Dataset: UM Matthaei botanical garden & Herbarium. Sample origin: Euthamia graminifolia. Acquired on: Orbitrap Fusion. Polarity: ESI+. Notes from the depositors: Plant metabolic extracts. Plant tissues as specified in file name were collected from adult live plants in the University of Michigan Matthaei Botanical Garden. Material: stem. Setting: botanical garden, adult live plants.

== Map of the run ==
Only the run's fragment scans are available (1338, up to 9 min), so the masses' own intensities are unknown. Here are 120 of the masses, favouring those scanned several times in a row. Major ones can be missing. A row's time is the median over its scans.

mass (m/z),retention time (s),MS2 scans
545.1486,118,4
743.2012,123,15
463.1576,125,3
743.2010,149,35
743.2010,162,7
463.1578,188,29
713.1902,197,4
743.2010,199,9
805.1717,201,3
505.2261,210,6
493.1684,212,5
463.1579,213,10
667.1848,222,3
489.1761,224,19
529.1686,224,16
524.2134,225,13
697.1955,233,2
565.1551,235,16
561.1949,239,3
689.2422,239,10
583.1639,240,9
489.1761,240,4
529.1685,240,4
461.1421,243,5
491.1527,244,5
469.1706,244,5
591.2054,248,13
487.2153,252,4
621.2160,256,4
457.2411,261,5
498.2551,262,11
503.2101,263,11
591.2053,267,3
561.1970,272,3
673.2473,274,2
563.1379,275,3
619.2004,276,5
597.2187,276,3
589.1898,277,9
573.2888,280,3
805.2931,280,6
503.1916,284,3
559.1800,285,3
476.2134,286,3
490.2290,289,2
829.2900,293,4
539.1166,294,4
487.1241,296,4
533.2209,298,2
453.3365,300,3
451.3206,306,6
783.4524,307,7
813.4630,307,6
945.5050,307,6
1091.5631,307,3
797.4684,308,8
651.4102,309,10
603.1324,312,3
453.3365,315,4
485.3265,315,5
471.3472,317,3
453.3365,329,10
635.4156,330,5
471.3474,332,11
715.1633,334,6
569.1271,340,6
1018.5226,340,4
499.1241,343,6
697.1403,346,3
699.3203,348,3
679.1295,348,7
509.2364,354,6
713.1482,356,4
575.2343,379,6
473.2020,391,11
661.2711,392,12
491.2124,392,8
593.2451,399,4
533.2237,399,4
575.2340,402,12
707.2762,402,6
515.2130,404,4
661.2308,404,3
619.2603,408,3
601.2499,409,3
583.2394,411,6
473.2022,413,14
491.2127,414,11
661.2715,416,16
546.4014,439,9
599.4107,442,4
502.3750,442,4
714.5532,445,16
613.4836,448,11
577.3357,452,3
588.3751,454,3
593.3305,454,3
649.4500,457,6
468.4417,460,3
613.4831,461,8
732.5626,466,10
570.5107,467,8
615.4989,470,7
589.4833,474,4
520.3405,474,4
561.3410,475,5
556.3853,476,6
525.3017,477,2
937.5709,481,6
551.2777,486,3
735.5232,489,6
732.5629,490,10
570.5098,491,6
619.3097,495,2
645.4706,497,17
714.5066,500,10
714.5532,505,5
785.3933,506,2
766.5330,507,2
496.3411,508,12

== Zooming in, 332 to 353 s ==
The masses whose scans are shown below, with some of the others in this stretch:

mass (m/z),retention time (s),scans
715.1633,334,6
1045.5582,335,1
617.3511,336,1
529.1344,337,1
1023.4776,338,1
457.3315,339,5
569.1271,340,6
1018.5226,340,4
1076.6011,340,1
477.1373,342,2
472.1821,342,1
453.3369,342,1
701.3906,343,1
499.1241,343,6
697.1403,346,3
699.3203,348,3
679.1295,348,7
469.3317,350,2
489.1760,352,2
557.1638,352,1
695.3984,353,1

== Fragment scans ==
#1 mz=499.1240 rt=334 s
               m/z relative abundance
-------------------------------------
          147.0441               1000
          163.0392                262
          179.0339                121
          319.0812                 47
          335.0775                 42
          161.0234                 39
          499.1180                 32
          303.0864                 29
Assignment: Ion formula C25H23O11+; adduct and structure open.
Fragment ions: 147.0441 C9H7O2+; 163.0392 C9H7O3+; 179.0339 C9H7O4+; 319.0812 C16H15O7+; 335.0775 C16H15O8+

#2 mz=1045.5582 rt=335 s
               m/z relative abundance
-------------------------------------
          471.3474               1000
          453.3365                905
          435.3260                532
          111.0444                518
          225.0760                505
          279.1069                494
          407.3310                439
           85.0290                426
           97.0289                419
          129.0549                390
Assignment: Level 3: related to the [M+H-H2O]+ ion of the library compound, CC1OC(OC2C(O)COC(OC3C(C)OC(OC4C(OC(=O)C56CCC(C)(C)CC5C5=CCC7C8(C)CC(O)C(O)C(C)(CO)C8C(O)CC7(C)C5(C)CC6)OCC(O)C4O)C(O)C3O)C2O)C(O)C(O)C1O, with +H2 (+2.0157 Da). (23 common, 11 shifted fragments) That gives C52H85O21+. The link is tentative.
Fragment ions: 85.0290 C4H5O2+; 97.0289 C5H5O2+; 111.0444 C6H7O2+; 129.0549 C6H9O3+; 225.0760 C11H13O5+; 407.3310 C29H43O+; 435.3260 C30H43O2+; 453.3365 C30H45O3+; 471.3474 C30H47O4+

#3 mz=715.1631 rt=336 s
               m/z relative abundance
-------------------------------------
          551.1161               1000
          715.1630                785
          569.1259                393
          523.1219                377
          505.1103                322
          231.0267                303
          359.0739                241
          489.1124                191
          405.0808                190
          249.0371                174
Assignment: C35H32NaO15+; most likely C35H32O15 as [M+Na]+. No structure assigned. Likely class: Organooxygen compounds.
Fragment ions: 231.0267 C10H8NaO5+; 249.0371 C10H10NaO6+; 359.0739 C16H16NaO8+; 405.0808 C17H18NaO10+; 505.1103 C25H22NaO10+; 523.1219 C25H24NaO11+; 551.1161 C26H24NaO12+; 569.1259 C26H26NaO13+; 715.1630 precursor

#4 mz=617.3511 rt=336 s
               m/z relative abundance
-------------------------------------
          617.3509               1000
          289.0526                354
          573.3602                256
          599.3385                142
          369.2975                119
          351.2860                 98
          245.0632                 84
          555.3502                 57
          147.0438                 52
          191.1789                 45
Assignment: C29H54NaO12+; most likely C29H54O12 as [M+Na]+. No structure assigned.
Fragment ions: 147.0438 C9H7O2+; 191.1789 C14H23+; 245.0632 C8H14NaO7+; 289.0526 C9H14NaO9+; 369.2975 C20H42NaO4+; 555.3502 C28H52NaO9+ (loss of CH2O3); 573.3602 C28H54NaO10+ (loss of CO2); 617.3509 precursor

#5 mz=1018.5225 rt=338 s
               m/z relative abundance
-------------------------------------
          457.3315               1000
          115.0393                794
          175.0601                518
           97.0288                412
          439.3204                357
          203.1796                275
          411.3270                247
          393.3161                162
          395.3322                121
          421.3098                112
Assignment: C49H80NO21+; most likely C49H76O21 as [M+NH4]+. No structure assigned.
Fragment ions: 97.0288 C5H5O2+; 115.0393 C5H7O3+; 175.0601 C7H11O5+; 203.1796 C15H23+; 393.3161 C28H41O+; 395.3322 C28H43O+; 411.3270 C28H43O2+; 421.3098 C29H41O2+; 439.3204 C29H43O3+; 457.3315 C29H45O4+

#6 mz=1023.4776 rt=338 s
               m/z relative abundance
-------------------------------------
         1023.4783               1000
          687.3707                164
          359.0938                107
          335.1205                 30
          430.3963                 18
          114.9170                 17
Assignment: Appears at about the same time as scan 5, and together they fit one molecule, C49H76O21, as [M+NH4]+ there and [M+Na]+ here. That would make the ion C49H76NaO21+.

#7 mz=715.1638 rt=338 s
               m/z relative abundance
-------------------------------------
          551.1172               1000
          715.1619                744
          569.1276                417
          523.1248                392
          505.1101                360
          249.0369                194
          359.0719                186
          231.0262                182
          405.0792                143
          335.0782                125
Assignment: C35H32NaO15+; most likely C35H32O15 as [M+Na]+. No structure assigned. Likely class: Organooxygen compounds.
Fragment ions: 231.0262 C10H8NaO5+; 249.0369 C10H10NaO6+; 405.0792 C17H18NaO10+; 505.1101 C25H22NaO10+; 523.1248 C27H23O11+; 551.1172 C26H24NaO12+; 569.1276 C26H26NaO13+; 715.1619 precursor

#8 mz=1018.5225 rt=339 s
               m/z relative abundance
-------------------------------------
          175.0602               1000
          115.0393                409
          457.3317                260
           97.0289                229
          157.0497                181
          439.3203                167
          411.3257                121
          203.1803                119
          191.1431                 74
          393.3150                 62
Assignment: C49H80NO21+; most likely C49H76O21 as [M+NH4]+. No structure assigned.
Fragment ions: 97.0289 C5H5O2+; 115.0393 C5H7O3+; 157.0497 C7H9O4+; 175.0602 C7H11O5+; 191.1431 C13H19O+; 203.1803 C15H23+; 393.3150 C28H41O+; 411.3257 C28H43O2+; 439.3203 C29H43O3+; 457.3317 C29H45O4+

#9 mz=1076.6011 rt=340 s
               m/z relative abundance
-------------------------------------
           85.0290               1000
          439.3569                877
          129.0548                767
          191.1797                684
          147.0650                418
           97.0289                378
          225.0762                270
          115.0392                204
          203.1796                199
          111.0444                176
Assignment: [M+NH4]+ of C53H86O21; a weak lead is CC1OC(OC2C(OC3C(OC4CCC5(C)C(CCC6(C)C5CC=C5C7CC(C)(C)CCC7(C(=O)OC7OC(CO)C(O)C(O)C7O)CCC56C)C4(C)C)OCC(O)C3O)OC(CO)C(O)C2O)C(O)C(O)C1O or something close to it. Likely class: Prenol lipids.
Fragment ions: 85.0290 C4H5O2+; 97.0289 C5H5O2+; 111.0444 C6H7O2+; 115.0392 C5H7O3+; 129.0548 C6H9O3+; 147.0650 C6H11O4+; 191.1797 C14H23+; 203.1796 C15H23+; 225.0762 C11H13O5+; 439.3569 C30H47O2+

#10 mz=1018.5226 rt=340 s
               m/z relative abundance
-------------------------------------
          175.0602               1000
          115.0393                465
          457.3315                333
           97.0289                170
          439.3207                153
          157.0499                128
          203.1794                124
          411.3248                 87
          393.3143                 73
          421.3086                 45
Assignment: C49H80NO21+; most likely C49H76O21 as [M+NH4]+. No structure assigned.
Fragment ions: 97.0289 C5H5O2+; 115.0393 C5H7O3+; 157.0499 C7H9O4+; 175.0602 C7H11O5+; 203.1794 C15H23+; 439.3207 C29H43O3+; 457.3315 C29H45O4+

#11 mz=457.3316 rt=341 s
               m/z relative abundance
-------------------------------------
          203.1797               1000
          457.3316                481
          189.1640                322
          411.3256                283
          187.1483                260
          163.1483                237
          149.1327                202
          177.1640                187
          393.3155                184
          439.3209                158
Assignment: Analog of Maslinic acid (CC1(C)CCC2(C(=O)O)CCC3(C)C(=CCC4C5(C)CC(O)C(O)C(C)(C)C5CCC43C)C2C1); mass difference -16.0313, -CH4. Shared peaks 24, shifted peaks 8. That gives C29H44O4 ([M+H]+). The scaffold is a hypothesis.
Fragment ions: 149.1327 C11H17+; 163.1483 C12H19+; 177.1640 C13H21+; 187.1483 C14H19+; 189.1640 C14H21+; 203.1797 C15H23+; 393.3155 C28H41O+ (loss of CH2O2 + H2O); 411.3256 C28H43O2+ (loss of CH2O2); 457.3316 precursor

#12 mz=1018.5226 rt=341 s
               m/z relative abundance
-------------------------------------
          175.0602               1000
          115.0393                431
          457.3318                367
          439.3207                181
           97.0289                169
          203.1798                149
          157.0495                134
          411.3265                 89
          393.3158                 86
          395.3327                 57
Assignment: C49H80NO21+; most likely C49H76O21 as [M+NH4]+. No structure assigned.
Fragment ions: 97.0289 C5H5O2+; 115.0393 C5H7O3+; 157.0495 C7H9O4+; 175.0602 C7H11O5+; 203.1798 C15H23+; 393.3158 C28H41O+; 395.3327 C28H43O+; 411.3265 C28H43O2+; 439.3207 C29H43O3+; 457.3318 C29H45O4+

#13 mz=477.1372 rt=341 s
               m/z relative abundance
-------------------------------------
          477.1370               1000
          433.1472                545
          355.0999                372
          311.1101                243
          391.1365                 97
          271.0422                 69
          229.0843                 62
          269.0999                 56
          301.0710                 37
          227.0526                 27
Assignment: C21H26NaO11+; most likely C21H26O11 as [M+Na]+. No structure assigned.
Structure candidates for C21H26O11 [M+Na]+, most likely first: CC(=CCOC(=O)c1ccccc1)COC1OC(COC(=O)CC(=O)O)C(O)C(O)C1O (in silico) 0.15; none of these 0.85
Fragment ions: 227.0526 C8H12NaO6+; 229.0843 C12H14NaO3+; 269.0999 C11H18NaO6+; 271.0422 C9H12NaO8+; 301.0710 C16H13O6+; 311.1101 C13H20NaO7+; 355.0999 C14H20NaO9+; 391.1365 C18H24NaO8+ (loss of C3H2O3); 433.1472 C20H26NaO9+ (loss of CO2); 477.1370 precursor

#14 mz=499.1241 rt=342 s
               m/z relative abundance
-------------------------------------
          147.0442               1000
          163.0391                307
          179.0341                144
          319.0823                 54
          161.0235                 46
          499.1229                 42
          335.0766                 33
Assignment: Ion formula C25H23O11+; adduct and structure open.
Fragment ions: 147.0442 C9H7O2+; 161.0235 C9H5O3+; 163.0391 C9H7O3+; 179.0341 C9H7O4+; 319.0823 C16H15O7+; 499.1229 precursor

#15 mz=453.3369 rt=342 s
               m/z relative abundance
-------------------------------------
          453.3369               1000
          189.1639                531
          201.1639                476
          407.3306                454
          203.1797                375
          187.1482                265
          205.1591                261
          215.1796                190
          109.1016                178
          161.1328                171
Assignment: Ion formula C30H45O3+; adduct and structure open. Likely class: Prenol lipids.
Fragment ions: 109.1016 C8H13+; 161.1328 C12H17+; 187.1482 C14H19+; 189.1639 C14H21+; 201.1639 C15H21+; 203.1797 C15H23+; 205.1591 C14H21O+; 215.1796 C16H23+; 407.3306 C29H43O+ (loss of CH2O2); 453.3369 precursor

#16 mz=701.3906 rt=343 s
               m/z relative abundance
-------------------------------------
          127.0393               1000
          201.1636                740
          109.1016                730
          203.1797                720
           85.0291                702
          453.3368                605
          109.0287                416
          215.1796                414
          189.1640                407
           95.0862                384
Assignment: Ion formula probably C39H57O11+. A better scan would help confirm this.
Fragment ions: 85.0291 C4H5O2+; 95.0862 C7H11+; 109.0287 C6H5O2+; 109.1016 C8H13+; 127.0393 C6H7O3+; 189.1640 C14H21+; 201.1636 C15H21+; 203.1797 C15H23+; 215.1796 C16H23+; 453.3368 C30H45O3+

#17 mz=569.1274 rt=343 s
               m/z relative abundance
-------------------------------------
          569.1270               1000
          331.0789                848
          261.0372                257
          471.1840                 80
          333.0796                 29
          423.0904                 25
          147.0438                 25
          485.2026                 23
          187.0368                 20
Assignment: C26H26NaO13+; most likely C26H26O13 as [M+Na]+. No structure assigned.
Fragment ions: 261.0372 C11H10NaO6+; 331.0789 C15H16NaO7+; 569.1270 precursor

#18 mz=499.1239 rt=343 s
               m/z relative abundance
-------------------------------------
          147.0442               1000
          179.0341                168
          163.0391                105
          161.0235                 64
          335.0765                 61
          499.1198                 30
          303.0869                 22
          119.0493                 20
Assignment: Ion formula C25H23O11+; adduct and structure open.
Fragment ions: 147.0442 C9H7O2+; 161.0235 C9H5O3+; 163.0391 C9H7O3+; 179.0341 C9H7O4+; 335.0765 C16H15O8+; 499.1198 precursor

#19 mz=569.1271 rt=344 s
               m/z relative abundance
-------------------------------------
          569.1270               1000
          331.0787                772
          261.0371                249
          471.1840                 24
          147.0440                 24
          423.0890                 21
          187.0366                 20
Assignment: C26H26NaO13+; most likely C26H26O13 as [M+Na]+. No structure assigned.
Fragment ions: 261.0371 C11H10NaO6+; 331.0787 C15H16NaO7+; 569.1270 precursor

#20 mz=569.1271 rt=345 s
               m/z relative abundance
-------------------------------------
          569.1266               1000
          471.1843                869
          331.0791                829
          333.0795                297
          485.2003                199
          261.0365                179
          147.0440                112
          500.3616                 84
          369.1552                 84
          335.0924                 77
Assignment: Ion formula C26H26NaO13+; adduct and structure open. A better scan would help confirm this.
Fragment ions: 147.0440 C9H7O2+; 261.0365 C11H10NaO6+; 331.0791 C15H16NaO7+; 333.0795 C11H18NaO10+; 335.0924 C20H15O5+; 569.1266 precursor

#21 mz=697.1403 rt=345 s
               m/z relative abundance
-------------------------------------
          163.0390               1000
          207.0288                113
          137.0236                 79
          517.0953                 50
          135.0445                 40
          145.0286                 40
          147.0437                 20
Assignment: C33H29O17+; most likely C33H28O17 as [M+H]+. No structure assigned.
Fragment ions: 135.0445 C8H7O2+; 137.0236 C7H5O3+; 163.0390 C9H7O3+; 207.0288 C10H7O5+

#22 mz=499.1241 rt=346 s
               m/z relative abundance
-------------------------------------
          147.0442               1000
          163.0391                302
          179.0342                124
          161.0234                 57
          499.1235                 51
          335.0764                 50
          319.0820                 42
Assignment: Ion formula C25H23O11+; adduct and structure open.
Fragment ions: 147.0442 C9H7O2+; 161.0234 C9H5O3+; 163.0391 C9H7O3+; 179.0342 C9H7O4+; 319.0820 C16H15O7+; 335.0764 C16H15O8+; 499.1235 precursor

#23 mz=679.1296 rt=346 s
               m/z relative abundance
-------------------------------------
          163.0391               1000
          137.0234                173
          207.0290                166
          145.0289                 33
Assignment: Comes out with scan 21, and the two masses fit one molecule, C33H28O17, as [M+H]+ there and [M+H-H2O]+ here. The ion is then C33H27O16+.
Fragment ions: 137.0234 C7H5O3+; 163.0391 C9H7O3+; 207.0290 C10H7O5+

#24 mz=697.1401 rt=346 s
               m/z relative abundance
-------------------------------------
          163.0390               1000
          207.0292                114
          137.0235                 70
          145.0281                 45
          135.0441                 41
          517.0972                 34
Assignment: C33H29O17+; most likely C33H28O17 as [M+H]+. No structure assigned.
Fragment ions: 135.0441 C8H7O2+; 137.0235 C7H5O3+; 145.0281 C9H5O2+; 163.0390 C9H7O3+; 207.0292 C10H7O5+

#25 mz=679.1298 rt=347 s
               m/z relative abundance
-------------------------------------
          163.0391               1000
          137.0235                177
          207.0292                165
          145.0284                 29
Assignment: Elutes with scan 21, and the two masses fit one molecule, C33H28O17, as [M+H]+ there and [M+H-H2O]+ here. That would make the ion C33H27O16+.
Fragment ions: 137.0235 C7H5O3+; 163.0391 C9H7O3+; 207.0292 C10H7O5+

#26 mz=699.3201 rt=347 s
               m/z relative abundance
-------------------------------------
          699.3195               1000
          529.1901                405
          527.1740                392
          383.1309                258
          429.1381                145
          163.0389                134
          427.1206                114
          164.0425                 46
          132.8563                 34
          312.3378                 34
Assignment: C32H52NaO15+; most likely C32H52O15 as [M+Na]+. No structure assigned. Likely class: Saccharolipids.
Fragment ions: 163.0389 C9H7O3+; 383.1309 C16H24NaO9+; 427.1206 C17H24NaO11+; 429.1381 C17H26NaO11+; 527.1740 C22H32NaO13+; 529.1901 C22H34NaO13+; 699.3195 precursor

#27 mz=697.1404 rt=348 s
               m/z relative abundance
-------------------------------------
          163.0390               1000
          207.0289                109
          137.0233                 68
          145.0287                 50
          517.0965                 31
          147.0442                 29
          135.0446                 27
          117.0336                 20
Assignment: C33H29O17+; most likely C33H28O17 as [M+H]+. No structure assigned.
Fragment ions: 137.0233 C7H5O3+; 145.0287 C9H5O2+; 163.0390 C9H7O3+; 207.0289 C10H7O5+

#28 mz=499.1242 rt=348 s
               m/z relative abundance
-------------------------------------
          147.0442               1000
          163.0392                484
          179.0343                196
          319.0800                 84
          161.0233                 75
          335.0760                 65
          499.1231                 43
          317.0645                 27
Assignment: Ion formula C25H23O11+; adduct and structure open.
Fragment ions: 147.0442 C9H7O2+; 161.0233 C9H5O3+; 163.0392 C9H7O3+; 179.0343 C9H7O4+; 335.0760 C16H15O8+; 499.1231 precursor

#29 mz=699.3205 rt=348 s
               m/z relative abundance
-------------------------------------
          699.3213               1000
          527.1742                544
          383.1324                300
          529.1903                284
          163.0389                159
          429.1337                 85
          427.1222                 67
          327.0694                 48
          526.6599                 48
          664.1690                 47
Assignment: C32H52NaO15+; most likely C32H52O15 as [M+Na]+. No structure assigned. Likely class: Saccharolipids.
Fragment ions: 163.0389 C9H7O3+; 327.0694 C12H16NaO9+; 383.1324 C16H24NaO9+; 427.1222 C17H24NaO11+; 527.1742 C22H32NaO13+; 529.1903 C22H34NaO13+; 699.3213 precursor

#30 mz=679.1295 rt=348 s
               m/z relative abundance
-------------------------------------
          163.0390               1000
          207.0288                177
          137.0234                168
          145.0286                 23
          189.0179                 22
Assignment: Appears at about the same time as scan 21, and together they fit one molecule, C33H28O17, as [M+H]+ there and [M+H-H2O]+ here. So this ion is probably C33H27O16+.
Fragment ions: 137.0234 C7H5O3+; 163.0390 C9H7O3+; 207.0288 C10H7O5+

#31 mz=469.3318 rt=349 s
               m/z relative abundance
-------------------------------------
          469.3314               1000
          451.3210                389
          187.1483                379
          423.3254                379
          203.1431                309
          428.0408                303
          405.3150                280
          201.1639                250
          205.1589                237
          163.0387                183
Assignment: Ion formula C30H45O4+; adduct and structure open. Likely class: Prenol lipids.
Fragment ions: 163.0387 C9H7O3+; 187.1483 C14H19+; 201.1639 C15H21+; 203.1431 C14H19O+; 205.1589 C14H21O+; 405.3150 C29H41O+ (loss of CH2O2 + H2O); 423.3254 C29H43O2+ (loss of CH2O2); 451.3210 C30H43O3+ (loss of H2O); 469.3314 precursor

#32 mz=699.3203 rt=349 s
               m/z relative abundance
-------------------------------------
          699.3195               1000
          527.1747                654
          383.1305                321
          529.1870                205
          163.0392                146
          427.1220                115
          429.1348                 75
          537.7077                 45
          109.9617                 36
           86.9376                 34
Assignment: C32H52NaO15+; most likely C32H52O15 as [M+Na]+. No structure assigned. Likely class: Saccharolipids.
Fragment ions: 163.0392 C9H7O3+; 427.1220 C17H24NaO11+; 527.1747 C22H32NaO13+; 699.3195 precursor

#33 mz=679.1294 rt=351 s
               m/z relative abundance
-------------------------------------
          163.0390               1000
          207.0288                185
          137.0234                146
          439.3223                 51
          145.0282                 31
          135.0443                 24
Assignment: Comes out with scan 21, and the two masses fit one molecule, C33H28O17, as [M+H]+ there and [M+H-H2O]+ here. The ion is then C33H27O16+.
Fragment ions: 137.0234 C7H5O3+; 163.0390 C9H7O3+; 207.0288 C10H7O5+

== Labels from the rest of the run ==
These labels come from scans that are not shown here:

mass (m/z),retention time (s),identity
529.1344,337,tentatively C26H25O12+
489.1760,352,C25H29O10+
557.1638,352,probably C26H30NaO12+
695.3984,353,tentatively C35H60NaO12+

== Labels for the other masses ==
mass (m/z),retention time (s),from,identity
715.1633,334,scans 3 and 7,probably C35H32O15 [M+Na]+
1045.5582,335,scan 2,C52H85O21+
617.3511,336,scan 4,probably C29H54O12 [M+Na]+
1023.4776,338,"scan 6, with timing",probably [M+Na]+ of the molecule that gives 1018.5226 (C49H76O21)
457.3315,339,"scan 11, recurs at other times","probably C29H44O4 [M+H]+ (perhaps background, or a peak's tail)"
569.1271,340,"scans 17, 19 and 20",probably C26H26O13 [M+Na]+
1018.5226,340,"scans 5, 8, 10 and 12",probably C49H76O21 [M+NH4]+
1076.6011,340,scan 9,"tentatively CC1OC(OC2C(OC3C(OC4CCC5(C)C(CCC6(C)C5CC=C5C7CC(C)(C)CCC7(C(=O)OC7OC(CO)C(O)C(O)C7O)CCC56C)C4(C)C)OCC(O)C3O)OC(CO)C(O)C2O)C(O)C(O)C1O or an isomer, C53H86O21 [M+NH4]+"
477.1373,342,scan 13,probably C21H26O11 [M+Na]+
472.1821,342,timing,probably [M+NH4]+ of the molecule that gives 477.1373 (C21H26O11)
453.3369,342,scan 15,C30H45O3+
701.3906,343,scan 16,tentatively C39H57O11+
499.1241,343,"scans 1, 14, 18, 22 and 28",C25H23O11+
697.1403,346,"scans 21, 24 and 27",probably C33H28O17 [M+H]+
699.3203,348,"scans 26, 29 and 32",probably C32H52O15 [M+Na]+
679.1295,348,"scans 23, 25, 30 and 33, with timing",probably [M+H-H2O]+ of the molecule that gives 697.1403 (C33H28O17)
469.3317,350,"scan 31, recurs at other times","C30H45O4+ (perhaps background, or a peak's tail)"

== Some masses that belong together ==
- At 340 s, 2 masses probably come from one molecule, C49H76O21: 1018.5226 [M+NH4]+ and 1023.4776 [M+Na]+.
- At 342 s, 2 masses probably come from one molecule, C21H26O11: 477.1373 [M+Na]+ and 472.1821 [M+NH4]+.
- At 346 s, 2 masses probably come from one molecule, C33H28O17: 697.1403 [M+H]+ and 679.1295 [M+H-H2O]+.